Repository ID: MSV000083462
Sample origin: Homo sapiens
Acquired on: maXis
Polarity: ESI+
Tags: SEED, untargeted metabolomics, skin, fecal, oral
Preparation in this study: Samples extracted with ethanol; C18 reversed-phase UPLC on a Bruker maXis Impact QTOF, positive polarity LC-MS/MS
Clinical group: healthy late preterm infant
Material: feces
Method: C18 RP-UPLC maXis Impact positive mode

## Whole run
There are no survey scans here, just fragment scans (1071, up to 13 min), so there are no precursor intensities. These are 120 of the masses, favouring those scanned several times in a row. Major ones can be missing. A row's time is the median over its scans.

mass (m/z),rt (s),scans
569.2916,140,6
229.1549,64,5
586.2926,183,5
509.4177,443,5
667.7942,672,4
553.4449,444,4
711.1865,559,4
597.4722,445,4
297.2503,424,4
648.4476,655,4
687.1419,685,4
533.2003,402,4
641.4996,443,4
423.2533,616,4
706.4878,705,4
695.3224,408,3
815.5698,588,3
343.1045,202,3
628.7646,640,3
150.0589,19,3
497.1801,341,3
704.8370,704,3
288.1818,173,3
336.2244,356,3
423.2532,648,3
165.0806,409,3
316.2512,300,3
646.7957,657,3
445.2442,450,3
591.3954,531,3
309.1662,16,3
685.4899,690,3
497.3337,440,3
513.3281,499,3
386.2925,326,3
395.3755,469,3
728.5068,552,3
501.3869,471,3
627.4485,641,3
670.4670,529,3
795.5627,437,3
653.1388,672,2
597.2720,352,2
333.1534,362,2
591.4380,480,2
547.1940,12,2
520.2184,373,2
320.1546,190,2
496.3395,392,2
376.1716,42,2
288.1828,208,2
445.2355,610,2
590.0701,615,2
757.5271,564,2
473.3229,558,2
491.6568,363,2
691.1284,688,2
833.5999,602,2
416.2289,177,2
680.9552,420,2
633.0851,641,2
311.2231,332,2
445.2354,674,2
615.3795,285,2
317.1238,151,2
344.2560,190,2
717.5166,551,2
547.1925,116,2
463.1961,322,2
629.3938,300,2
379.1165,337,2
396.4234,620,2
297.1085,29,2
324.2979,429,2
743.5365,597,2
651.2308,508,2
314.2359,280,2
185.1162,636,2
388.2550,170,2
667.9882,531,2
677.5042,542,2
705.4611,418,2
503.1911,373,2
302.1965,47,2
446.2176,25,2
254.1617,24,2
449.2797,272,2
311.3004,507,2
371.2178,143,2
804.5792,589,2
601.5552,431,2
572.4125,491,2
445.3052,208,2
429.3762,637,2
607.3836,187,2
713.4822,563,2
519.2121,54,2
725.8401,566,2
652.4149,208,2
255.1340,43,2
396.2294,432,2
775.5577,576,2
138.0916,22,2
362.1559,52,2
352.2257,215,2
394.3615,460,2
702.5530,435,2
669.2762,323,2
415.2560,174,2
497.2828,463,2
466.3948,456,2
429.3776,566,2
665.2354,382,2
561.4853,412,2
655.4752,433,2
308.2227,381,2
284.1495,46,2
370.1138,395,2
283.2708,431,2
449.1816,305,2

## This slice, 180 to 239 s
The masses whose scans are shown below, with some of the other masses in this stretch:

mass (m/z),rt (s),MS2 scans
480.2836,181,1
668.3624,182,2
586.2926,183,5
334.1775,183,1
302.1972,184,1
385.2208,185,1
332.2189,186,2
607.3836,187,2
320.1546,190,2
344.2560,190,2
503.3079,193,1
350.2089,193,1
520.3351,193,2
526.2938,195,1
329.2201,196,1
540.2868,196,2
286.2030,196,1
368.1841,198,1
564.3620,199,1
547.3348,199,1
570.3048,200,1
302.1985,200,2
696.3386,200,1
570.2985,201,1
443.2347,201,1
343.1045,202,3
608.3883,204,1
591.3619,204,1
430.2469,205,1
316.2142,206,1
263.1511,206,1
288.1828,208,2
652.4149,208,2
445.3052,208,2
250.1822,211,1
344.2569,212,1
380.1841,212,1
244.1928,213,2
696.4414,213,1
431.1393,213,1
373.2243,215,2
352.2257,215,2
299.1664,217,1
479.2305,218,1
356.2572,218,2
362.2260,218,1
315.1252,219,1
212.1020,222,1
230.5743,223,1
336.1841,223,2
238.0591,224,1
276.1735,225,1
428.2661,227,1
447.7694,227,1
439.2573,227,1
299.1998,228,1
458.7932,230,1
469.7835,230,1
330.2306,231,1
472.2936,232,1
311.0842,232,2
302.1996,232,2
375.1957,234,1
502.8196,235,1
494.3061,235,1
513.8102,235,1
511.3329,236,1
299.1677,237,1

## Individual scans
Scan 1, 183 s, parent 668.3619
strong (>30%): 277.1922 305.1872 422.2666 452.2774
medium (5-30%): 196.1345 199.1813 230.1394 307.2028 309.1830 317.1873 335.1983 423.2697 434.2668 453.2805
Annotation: Formula: undetermined. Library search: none.

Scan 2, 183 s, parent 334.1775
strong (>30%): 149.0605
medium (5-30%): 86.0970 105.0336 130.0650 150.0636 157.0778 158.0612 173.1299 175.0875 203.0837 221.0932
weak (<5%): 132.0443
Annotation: Tentative composition C15H25N3NaO4+. This ion alone may not settle the call.
Annotated peaks: 175.0875: C10H11N2O+; 158.0612: C10H8NO+; 157.0778: C10H9N2+; 149.0605: C9H9O2+; 132.0443: C8H6NO+; 130.0650: C9H8N+; 105.0336: C7H5O+; 86.0970: C5H12N+

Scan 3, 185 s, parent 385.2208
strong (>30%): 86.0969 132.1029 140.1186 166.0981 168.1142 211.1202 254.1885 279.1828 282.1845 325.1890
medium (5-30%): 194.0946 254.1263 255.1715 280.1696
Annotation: Fragments with one fitting formula: 86.0969 C5H12N+. Possible markers: 86.0969 (leucine or isoleucine immonium). Formula: undetermined. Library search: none.

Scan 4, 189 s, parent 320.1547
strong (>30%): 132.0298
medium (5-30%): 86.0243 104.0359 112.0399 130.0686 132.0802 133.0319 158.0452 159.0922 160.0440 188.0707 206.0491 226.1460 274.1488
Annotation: Candidate ion formulas, none certain: C14H26NO5S+, score 0.57. Top candidate: [M+H]+ of C14H25NO5S. If C14H26NO5S+: assigned ions: 274.1488 C13H24NO3S+, 226.1460 C12H20NO3+, 206.0491 C7H12NO4S+, 188.0707 C11H10NO2+, 160.0440 C6H10NO2S+, 158.0452 C6H8NO4+, 132.0802 C9H10N+, 132.0298 C4H6NO4+, 130.0686 C6H12NS+, 112.0399 C5H6NO2+, 104.0359 C3H6NO3+, 86.0243 C3H4NO2+. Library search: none.

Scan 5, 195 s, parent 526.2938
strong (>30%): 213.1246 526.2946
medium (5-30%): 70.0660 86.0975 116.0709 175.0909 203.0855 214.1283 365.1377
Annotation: Fragments with one fitting formula: 116.0709 C5H10NO2+, 86.0975 C5H12N+, 70.0660 C4H8N+. Formula: undetermined. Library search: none.

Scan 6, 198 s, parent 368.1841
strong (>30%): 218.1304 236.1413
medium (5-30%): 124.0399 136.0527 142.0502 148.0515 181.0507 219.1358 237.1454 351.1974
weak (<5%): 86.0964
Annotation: C17H26N3O6+; most likely C17H25N3O6 as [M+H]+. No structure assigned. Class: Pyrimidine nucleosides.
Annotated peaks: 218.1304: C12H16N3O+; 181.0507: C9H9O4+; 148.0515: C7H6N3O+; 142.0502: C6H8NO3+; 124.0399: C6H6NO2+; 86.0964: C5H12N+
Structure candidates for C17H25N3O6 [M+H]+, most likely first: CCCCCC(O)c1cnc2ccn(C3OC(CO)C(O)C3O)c(=O)n12 (in silico) 0.15; something else 0.85

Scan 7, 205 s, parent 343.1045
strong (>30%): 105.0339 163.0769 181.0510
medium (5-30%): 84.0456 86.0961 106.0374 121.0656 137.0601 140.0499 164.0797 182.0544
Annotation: Tentatively COc1cc(C(=O)OCC2OC(O)C(O)C(O)C2O)cc(OC)c1O or a related isomer (C15H20O10, [M+H-H2O]+).
Annotated peaks: 181.0510: C9H9O4+; 163.0769: C10H11O2+; 137.0601: C8H9O2+; 121.0656: C8H9O+; 105.0339: C7H5O+
Structure candidates for C15H20O10 [M+H-H2O]+, most likely first: COc1cc(C(=O)OCC2OC(O)C(O)C(O)C2O)cc(OC)c1O 0.29; Benzoic acid + 1O, 2MeO, O-Hex, COc1cc(C(=O)OC2OC(CO)C(O)C(O)C2O)cc(OC)c1O 0.08; COc1cc(C(=O)OC2C(O)OC(CO)C(O)C2O)cc(OC)c1O 0.05; COc1cc(C(=O)OC2C(O)C(O)OC(CO)C2O)cc(OC)c1O (in silico) 0.04; something else 0.54

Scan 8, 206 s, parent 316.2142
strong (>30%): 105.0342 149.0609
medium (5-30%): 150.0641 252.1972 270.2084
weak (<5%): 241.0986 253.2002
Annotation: Tentative composition C16H30NO5+. This scan alone may not settle the call.
Annotated peaks: 270.2084: C15H28NO3+; 252.1972: C15H26NO2+; 149.0609: C9H9O2+; 105.0342: C7H5O+

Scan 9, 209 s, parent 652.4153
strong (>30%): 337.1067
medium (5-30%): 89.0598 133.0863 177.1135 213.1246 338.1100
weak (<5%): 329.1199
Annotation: Tentative composition C28H62NO15+.

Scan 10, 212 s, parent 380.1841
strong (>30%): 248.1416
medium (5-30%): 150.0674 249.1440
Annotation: [M+H]+ of C18H25N3O6, probably CCCCCC(=O)Cc1cnc2ccn(C3OC(CO)C(O)C3O)c(=O)n12.
Annotated peaks: 248.1416: C13H18N3O2+ from *n1ccc2ncc(CC(=O)CCCCC)n2c1=O; 150.0674: C7H8N3O+
Structure candidates for C18H25N3O6 [M+H]+, most likely first: CCCCCC(=O)Cc1cnc2ccn(C3OC(CO)C(O)C3O)c(=O)n12 0.73; something else 0.27

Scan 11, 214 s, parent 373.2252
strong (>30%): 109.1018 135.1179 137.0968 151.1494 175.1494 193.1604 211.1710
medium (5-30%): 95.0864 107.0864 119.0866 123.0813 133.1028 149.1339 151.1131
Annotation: C19H33O7+; most likely C19H32O7 as [M+H]+. No structure assigned. Class: Fatty Acyls.
Annotated peaks: 211.1710: C13H23O2+; 193.1604: C13H21O+; 175.1494: C13H19+; 151.1494: C11H19+; 151.1131: C10H15O+; 149.1339: C11H17+; 137.0968: C9H13O+; 135.1179: C10H15+; 133.1028: C10H13+; 123.0813: C8H11O+; 119.0866: C9H11+; 109.1018: C8H13+; 107.0864: C8H11+; 95.0864: C7H11+
Structure candidates for C19H32O7 [M+H]+, most likely first: CC1=CC(=O)CC(C)(C)C1CCC(C)OC1OC(CO)C(O)C(O)C1O 0.12; something else 0.88

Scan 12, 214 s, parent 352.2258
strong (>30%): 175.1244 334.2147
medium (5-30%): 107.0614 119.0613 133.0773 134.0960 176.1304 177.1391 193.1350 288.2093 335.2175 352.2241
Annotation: C18H30N3O4+; most likely C18H29N3O4 as [M+H]+. No structure assigned. Class: Carboxylic acids and derivatives. This scan alone may not settle the call.
Annotated peaks: 352.2241: C18H30N3O4+ (precursor); 334.2147: C18H28N3O3+; 288.2093: C17H26N3O+; 193.1350: C11H17N2O+; 177.1391: C11H17N2+; 175.1244: C11H15N2+; 134.0960: C9H12N+; 133.0773: C8H9N2+; 119.0613: C7H7N2+; 107.0614: C6H7N2+

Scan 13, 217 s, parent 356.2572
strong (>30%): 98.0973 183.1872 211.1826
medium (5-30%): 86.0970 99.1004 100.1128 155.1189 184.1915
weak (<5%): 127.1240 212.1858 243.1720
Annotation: Tentative composition C18H34N3O4+.
Annotated peaks: 211.1826: C12H23N2O+; 183.1872: C11H23N2+; 155.1189: C8H15N2O+; 127.1240: C7H15N2+; 100.1128: C6H14N+; 98.0973: C6H12N+; 86.0970: C5H12N+

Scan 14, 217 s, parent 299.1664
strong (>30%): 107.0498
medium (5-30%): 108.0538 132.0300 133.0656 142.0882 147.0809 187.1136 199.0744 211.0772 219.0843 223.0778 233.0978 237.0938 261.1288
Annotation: C19H23O3+; most likely C19H22O3 as [M+H]+. No structure assigned.
Annotated peaks: 237.0938: C16H13O2+; 233.0978: C17H13O+; 211.0772: C14H11O2+; 199.0744: C13H11O2+; 187.1136: C13H15O+; 147.0809: C10H11O+; 133.0656: C9H9O+; 107.0498: C7H7O+

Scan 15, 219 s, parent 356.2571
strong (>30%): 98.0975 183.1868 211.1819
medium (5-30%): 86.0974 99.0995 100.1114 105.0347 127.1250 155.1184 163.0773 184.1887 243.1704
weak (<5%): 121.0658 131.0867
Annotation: Tentative composition C18H34N3O4+.
Annotated peaks: 243.1704: C12H23N2O3+; 211.1819: C12H23N2O+; 183.1868: C11H23N2+; 163.0773: C10H11O2+; 155.1184: C8H15N2O+; 131.0867: C10H11+; 121.0658: C8H9O+; 105.0347: C7H5O+; 100.1114: C6H14N+; 98.0975: C6H12N+; 86.0974: C5H12N+

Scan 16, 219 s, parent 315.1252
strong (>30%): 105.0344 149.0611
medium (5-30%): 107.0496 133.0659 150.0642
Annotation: Likely Diethylene glycol dibenzoate, O=C(OCCOCCOC(=O)c1ccccc1)c1ccccc1 or a close isomer (C18H18O5, [M+H]+).
Annotated peaks: 149.0611: C9H9O2+; 133.0659: C9H9O+; 107.0496: C7H7O+; 105.0344: C7H5O+
Structure candidates for C18H18O5 [M+H]+, most likely first: Diethylene glycol dibenzoate, O=C(OCCOCCOC(=O)c1ccccc1)c1ccccc1 0.48; something else 0.52

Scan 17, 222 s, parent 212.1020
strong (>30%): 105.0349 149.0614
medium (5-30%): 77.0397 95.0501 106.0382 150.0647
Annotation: Tentatively 2-(2-Hydroxyethoxy)ethyl benzoate, O=C(OCCOCCO)c1ccccc1 (C11H14O4, [M+H]+). Class: Benzene and substituted derivatives. The selected precursor is its M+1 isotope peak.

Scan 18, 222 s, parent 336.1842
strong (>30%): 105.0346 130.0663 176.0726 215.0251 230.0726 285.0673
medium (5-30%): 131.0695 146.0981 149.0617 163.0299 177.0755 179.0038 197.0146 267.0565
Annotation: Tentative composition C18H26NO5+. This scan alone may not settle the call.

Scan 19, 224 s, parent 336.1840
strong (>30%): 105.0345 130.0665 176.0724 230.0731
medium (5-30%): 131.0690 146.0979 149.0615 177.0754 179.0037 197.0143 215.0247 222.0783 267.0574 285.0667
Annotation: C18H26NO5+; most likely C18H25NO5 as [M+H]+. No structure assigned. This scan alone may not settle the call.
Annotated peaks: 222.0783: C11H12NO4+; 176.0724: C10H10NO2+; 149.0615: C9H9O2+; 146.0979: C10H12N+; 130.0665: C9H8N+; 105.0345: C7H5O+

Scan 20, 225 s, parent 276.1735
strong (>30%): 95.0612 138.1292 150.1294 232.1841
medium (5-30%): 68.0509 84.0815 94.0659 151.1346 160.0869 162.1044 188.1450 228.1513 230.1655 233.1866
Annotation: Tentative composition C15H22N3O2+. This scan alone may not settle the call.
Annotated peaks: 230.1655: C14H20N3+; 228.1513: C14H18N3+; 188.1450: C13H18N+; 160.0869: C9H10N3+; 150.1294: C10H16N+; 138.1292: C9H16N+; 95.0612: C5H7N2+; 94.0659: C6H8N+; 84.0815: C5H10N+; 68.0509: C4H6N+

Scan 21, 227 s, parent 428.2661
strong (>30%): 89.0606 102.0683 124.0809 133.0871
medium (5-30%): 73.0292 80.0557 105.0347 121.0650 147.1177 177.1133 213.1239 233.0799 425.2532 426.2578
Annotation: Tentative composition C22H38NO7+. The call may need more than this one scan.
Annotated peaks: 233.0799: C13H13O4+; 177.1133: C8H17O4+; 147.1177: C11H15+; 133.0871: C6H13O3+; 121.0650: C8H9O+; 105.0347: C7H5O+; 89.0606: C4H9O2+; 73.0292: C3H5O2+

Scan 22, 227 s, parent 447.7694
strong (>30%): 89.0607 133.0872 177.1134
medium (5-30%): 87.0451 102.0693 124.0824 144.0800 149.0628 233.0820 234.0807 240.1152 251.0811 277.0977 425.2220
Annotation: Fragments with one fitting formula: 89.0607 C4H9O2+, 87.0451 C4H7O2+. Possible markers: 89.0607 (polyethylene glycol unit). Formula: undetermined. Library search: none.

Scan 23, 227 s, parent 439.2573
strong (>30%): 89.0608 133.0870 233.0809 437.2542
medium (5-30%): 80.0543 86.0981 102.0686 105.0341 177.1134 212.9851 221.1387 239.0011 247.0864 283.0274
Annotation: Fragments with one fitting formula: 89.0608 C4H9O2+, 86.0981 C5H12N+. Possible markers: 89.0608 (polyethylene glycol unit). Formula: undetermined. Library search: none.

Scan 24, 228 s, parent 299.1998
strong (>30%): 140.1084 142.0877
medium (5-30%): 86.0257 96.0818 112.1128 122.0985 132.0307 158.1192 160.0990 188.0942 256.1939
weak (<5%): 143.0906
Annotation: Tentative composition C15H27N2O4+. This scan alone may not settle the call.
Annotated peaks: 256.1939: C14H26NO3+; 158.1192: C8H16NO2+; 142.0877: C7H12NO2+; 140.1084: C8H14NO+; 132.0307: C4H6NO4+; 112.1128: C7H14N+; 96.0818: C6H10N+

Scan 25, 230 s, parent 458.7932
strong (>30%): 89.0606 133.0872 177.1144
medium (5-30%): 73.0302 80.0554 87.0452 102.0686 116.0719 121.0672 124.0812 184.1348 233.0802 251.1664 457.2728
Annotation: Fragments with one fitting formula: 116.0719 C5H10NO2+, 89.0606 C4H9O2+, 87.0452 C4H7O2+, 73.0302 C3H5O2+. Possible markers: 89.0606 (polyethylene glycol unit). Formula: undetermined. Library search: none.

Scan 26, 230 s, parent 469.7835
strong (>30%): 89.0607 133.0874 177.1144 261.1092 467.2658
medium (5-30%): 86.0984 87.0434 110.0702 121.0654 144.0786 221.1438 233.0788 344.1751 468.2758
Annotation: Fragments with one fitting formula: 89.0607 C4H9O2+, 87.0434 C4H7O2+. Possible markers: 89.0607 (polyethylene glycol unit). Formula: undetermined. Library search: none.

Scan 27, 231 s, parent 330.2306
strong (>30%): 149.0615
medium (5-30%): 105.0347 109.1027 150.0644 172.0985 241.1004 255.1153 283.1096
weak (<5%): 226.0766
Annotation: Tentative composition C17H32NO5+.
Annotated peaks: 172.0985: C8H14NO3+; 149.0615: C9H9O2+; 109.1027: C8H13+; 105.0347: C7H5O+

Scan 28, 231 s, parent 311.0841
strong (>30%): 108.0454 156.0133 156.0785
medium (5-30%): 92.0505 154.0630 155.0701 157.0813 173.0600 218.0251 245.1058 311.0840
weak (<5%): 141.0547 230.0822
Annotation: Tentatively Sulfadimethoxine, COc1cc(NS(=O)(=O)c2ccc(N)cc2)nc(OC)n1 (C12H14N4O4S, [M+H]+). Class: Benzene and substituted derivatives. This scan alone may not settle the call.
Annotated peaks: 311.0840: C12H15N4O4S+ (precursor); 245.1058: C12H13N4O2+; 156.0133: C6H6NO2S+; 155.0701: C8H11O3+; 141.0547: C7H9O3+; 108.0454: C6H6NO+; 92.0505: C6H6N+
Structure candidates for C12H14N4O4S [M+H]+, most likely first: Sulfadimethoxine, COc1cc(NS(=O)(=O)c2ccc(N)cc2)nc(OC)n1 0.64; sulphamoprine, COc1cc(OC)nc(NS(=O)(=O)c2ccc(N)cc2)n1 0.07; Sulfadoxine, COc1ncnc(NS(=O)(=O)c2ccc(N)cc2)c1OC 0.04; something else 0.25

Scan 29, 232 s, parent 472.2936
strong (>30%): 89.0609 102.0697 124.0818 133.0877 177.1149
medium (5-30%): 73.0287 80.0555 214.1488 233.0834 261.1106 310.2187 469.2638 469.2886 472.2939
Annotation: Tentative composition C24H42NO8+. This scan alone may not settle the call.
Annotated peaks: 310.2187: C21H28NO+; 133.0877: C6H13O3+; 89.0609: C4H9O2+; 73.0287: C3H5O2+

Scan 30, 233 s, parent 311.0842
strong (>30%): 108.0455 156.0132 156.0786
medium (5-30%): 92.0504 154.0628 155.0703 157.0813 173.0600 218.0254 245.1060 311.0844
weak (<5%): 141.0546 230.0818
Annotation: Tentatively Sulfadimethoxine, COc1cc(NS(=O)(=O)c2ccc(N)cc2)nc(OC)n1 (C12H14N4O4S, [M+H]+). This scan alone may not settle the call.
Annotated peaks: 311.0844: C12H15N4O4S+ (precursor); 245.1060: C12H13N4O2+; 156.0132: C6H6NO2S+; 155.0703: C8H11O3+; 141.0546: C7H9O3+; 108.0455: C6H6NO+; 92.0504: C6H6N+
Structure candidates for C12H14N4O4S [M+H]+, most likely first: Sulfadimethoxine, COc1cc(NS(=O)(=O)c2ccc(N)cc2)nc(OC)n1 0.62; sulphamoprine, COc1cc(OC)nc(NS(=O)(=O)c2ccc(N)cc2)n1 0.07; Sulfadoxine, COc1ncnc(NS(=O)(=O)c2ccc(N)cc2)c1OC 0.04; something else 0.27

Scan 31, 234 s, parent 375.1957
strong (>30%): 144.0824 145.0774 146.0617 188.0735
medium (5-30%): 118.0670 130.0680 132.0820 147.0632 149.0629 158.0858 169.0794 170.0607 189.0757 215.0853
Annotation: Tentative composition C20H27N2O5+.
Annotated peaks: 215.0853: C17H11+; 170.0607: C11H8NO+; 146.0617: C9H8NO+; 145.0774: C9H9N2+; 144.0824: C10H10N+; 132.0820: C9H10N+; 118.0670: C8H8N+
Structure candidates for C20H26N2O5 [M+H]+, most likely first: O=C(O)CCCCCCCC(=O)NC(Cc1c[nH]c2ccccc12)C(=O)O (in silico) 0.14; something else 0.86

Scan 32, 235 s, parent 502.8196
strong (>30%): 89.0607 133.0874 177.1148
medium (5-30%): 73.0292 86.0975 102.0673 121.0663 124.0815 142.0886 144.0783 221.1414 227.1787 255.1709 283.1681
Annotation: Fragments with one fitting formula: 89.0607 C4H9O2+, 86.0975 C5H12N+, 73.0292 C3H5O2+. Possible markers: 89.0607 (polyethylene glycol unit). Formula: undetermined. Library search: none.

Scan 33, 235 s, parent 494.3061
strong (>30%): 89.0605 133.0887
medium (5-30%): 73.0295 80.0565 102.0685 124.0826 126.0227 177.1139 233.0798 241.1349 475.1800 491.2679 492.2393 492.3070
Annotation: Fragments with one fitting formula: 89.0605 C4H9O2+, 73.0295 C3H5O2+. Possible markers: 89.0605 (polyethylene glycol unit). Formula: undetermined. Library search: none.

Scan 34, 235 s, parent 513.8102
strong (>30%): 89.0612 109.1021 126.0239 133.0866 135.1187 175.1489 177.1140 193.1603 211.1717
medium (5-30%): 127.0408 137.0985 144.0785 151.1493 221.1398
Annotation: Fragments with one fitting formula: 151.1493 C11H19+, 135.1187 C10H15+, 109.1021 C8H13+, 89.0612 C4H9O2+. Possible markers: 89.0612 (polyethylene glycol unit). Formula: undetermined. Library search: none.

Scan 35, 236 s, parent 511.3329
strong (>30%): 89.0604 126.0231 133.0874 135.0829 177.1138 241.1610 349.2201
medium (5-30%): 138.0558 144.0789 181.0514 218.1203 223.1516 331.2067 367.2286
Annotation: Tentative composition C34H43N2O2+. This ion alone may not settle the call.
Annotated peaks: 349.2201: C24H29O2+; 331.2067: C24H27O+; 241.1610: C17H21O+; 138.0558: C7H8NO2+

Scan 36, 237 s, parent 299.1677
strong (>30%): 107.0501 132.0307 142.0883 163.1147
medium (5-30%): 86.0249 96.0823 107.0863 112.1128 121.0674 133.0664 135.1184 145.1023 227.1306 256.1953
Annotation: Composition C19H23O3+; not identified further. This scan alone may not settle the call. Much of the strong signal is not assigned to this ion.

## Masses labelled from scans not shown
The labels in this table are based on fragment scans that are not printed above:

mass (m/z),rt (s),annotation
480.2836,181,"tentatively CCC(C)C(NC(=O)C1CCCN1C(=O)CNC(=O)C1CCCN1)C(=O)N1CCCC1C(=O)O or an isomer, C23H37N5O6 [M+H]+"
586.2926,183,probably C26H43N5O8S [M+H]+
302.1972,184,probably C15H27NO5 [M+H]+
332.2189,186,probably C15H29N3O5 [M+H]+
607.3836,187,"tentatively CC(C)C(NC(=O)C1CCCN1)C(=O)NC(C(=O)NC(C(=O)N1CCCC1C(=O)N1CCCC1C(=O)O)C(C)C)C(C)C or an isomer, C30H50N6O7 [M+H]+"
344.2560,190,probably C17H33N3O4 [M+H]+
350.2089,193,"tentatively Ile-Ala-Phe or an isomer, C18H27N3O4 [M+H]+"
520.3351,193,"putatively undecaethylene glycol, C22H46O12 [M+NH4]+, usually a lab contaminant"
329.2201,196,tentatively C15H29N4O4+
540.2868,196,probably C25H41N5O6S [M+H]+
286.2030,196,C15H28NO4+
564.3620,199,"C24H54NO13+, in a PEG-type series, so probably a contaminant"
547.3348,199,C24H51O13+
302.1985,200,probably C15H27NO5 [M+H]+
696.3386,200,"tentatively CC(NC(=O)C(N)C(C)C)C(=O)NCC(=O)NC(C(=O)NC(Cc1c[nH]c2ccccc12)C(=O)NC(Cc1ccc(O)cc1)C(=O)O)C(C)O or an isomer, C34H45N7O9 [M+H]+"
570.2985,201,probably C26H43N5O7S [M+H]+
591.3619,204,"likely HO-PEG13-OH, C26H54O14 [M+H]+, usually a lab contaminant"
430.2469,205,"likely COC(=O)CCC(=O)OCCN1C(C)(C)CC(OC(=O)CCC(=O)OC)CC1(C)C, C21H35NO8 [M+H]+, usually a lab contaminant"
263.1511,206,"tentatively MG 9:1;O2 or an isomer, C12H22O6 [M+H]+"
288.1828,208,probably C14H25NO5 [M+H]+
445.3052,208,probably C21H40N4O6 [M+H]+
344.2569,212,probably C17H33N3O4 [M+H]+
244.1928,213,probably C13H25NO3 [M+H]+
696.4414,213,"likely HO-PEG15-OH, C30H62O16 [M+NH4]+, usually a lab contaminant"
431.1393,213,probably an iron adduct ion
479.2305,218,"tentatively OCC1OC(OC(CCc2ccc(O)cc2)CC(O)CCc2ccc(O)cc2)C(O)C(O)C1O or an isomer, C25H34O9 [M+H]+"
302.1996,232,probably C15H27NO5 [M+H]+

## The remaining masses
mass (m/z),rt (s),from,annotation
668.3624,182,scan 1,not assigned
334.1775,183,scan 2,tentatively C15H25N3NaO4+
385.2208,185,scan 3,not assigned
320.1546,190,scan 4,not assigned
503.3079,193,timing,"probably [M+H]+ of the molecule that gives 520.3351 (putatively undecaethylene glycol), usually a lab contaminant"
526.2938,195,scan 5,not assigned
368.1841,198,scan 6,probably C17H25N3O6 [M+H]+
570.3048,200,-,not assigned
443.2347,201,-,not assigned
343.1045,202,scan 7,"tentatively COc1cc(C(=O)OCC2OC(O)C(O)C(O)C2O)cc(OC)c1O or an isomer, C15H20O10 [M+H-H2O]+"
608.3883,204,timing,"probably [M+NH4]+ of the molecule that gives 591.3619 (likely HO-PEG13-OH), usually a lab contaminant"
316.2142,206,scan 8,tentatively C16H30NO5+
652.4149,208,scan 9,"tentatively C28H62NO15+, in a PEG-type series, so probably a contaminant"
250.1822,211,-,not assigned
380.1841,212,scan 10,"likely CCCCCC(=O)Cc1cnc2ccn(C3OC(CO)C(O)C3O)c(=O)n12, C18H25N3O6 [M+H]+"
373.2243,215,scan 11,probably C19H32O7 [M+H]+
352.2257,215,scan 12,probably C18H29N3O4 [M+H]+
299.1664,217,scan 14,probably C19H22O3 [M+H]+
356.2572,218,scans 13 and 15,tentatively C18H34N3O4+
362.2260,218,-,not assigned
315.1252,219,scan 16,"likely Diethylene glycol dibenzoate or an isomer, C18H18O5 [M+H]+, usually a lab contaminant"
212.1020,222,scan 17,perhaps an isotope peak of C11H15O4+
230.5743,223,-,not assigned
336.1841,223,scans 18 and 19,probably C18H25NO5 [M+H]+
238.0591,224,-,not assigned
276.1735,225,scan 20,tentatively C15H22N3O2+
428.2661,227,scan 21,tentatively C22H38NO7+
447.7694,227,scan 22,not assigned
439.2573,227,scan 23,not assigned
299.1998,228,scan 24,tentatively C15H27N2O4+
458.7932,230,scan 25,not assigned
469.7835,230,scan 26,not assigned
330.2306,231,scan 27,tentatively C17H32NO5+
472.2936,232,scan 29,tentatively C24H42NO8+
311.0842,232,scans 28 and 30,"tentatively Sulfadimethoxine, C12H14N4O4S [M+H]+, often an added standard"
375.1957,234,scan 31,tentatively C20H27N2O5+
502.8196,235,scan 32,not assigned
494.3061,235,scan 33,not assigned
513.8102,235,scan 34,not assigned
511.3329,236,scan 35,tentatively C34H43N2O2+
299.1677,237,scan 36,probably C19H23O3+ (the spectrum may be mixed)

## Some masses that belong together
- At 193 s, 2 masses probably come from one molecule, putatively undecaethylene glycol (C22H46O12), usually a lab contaminant: 520.3351 [M+NH4]+ and 503.3079 [M+H]+.
- At 204 s, 2 masses probably come from one molecule, likely HO-PEG13-OH (C26H54O14), usually a lab contaminant: 591.3619 [M+H]+ and 608.3883 [M+NH4]+.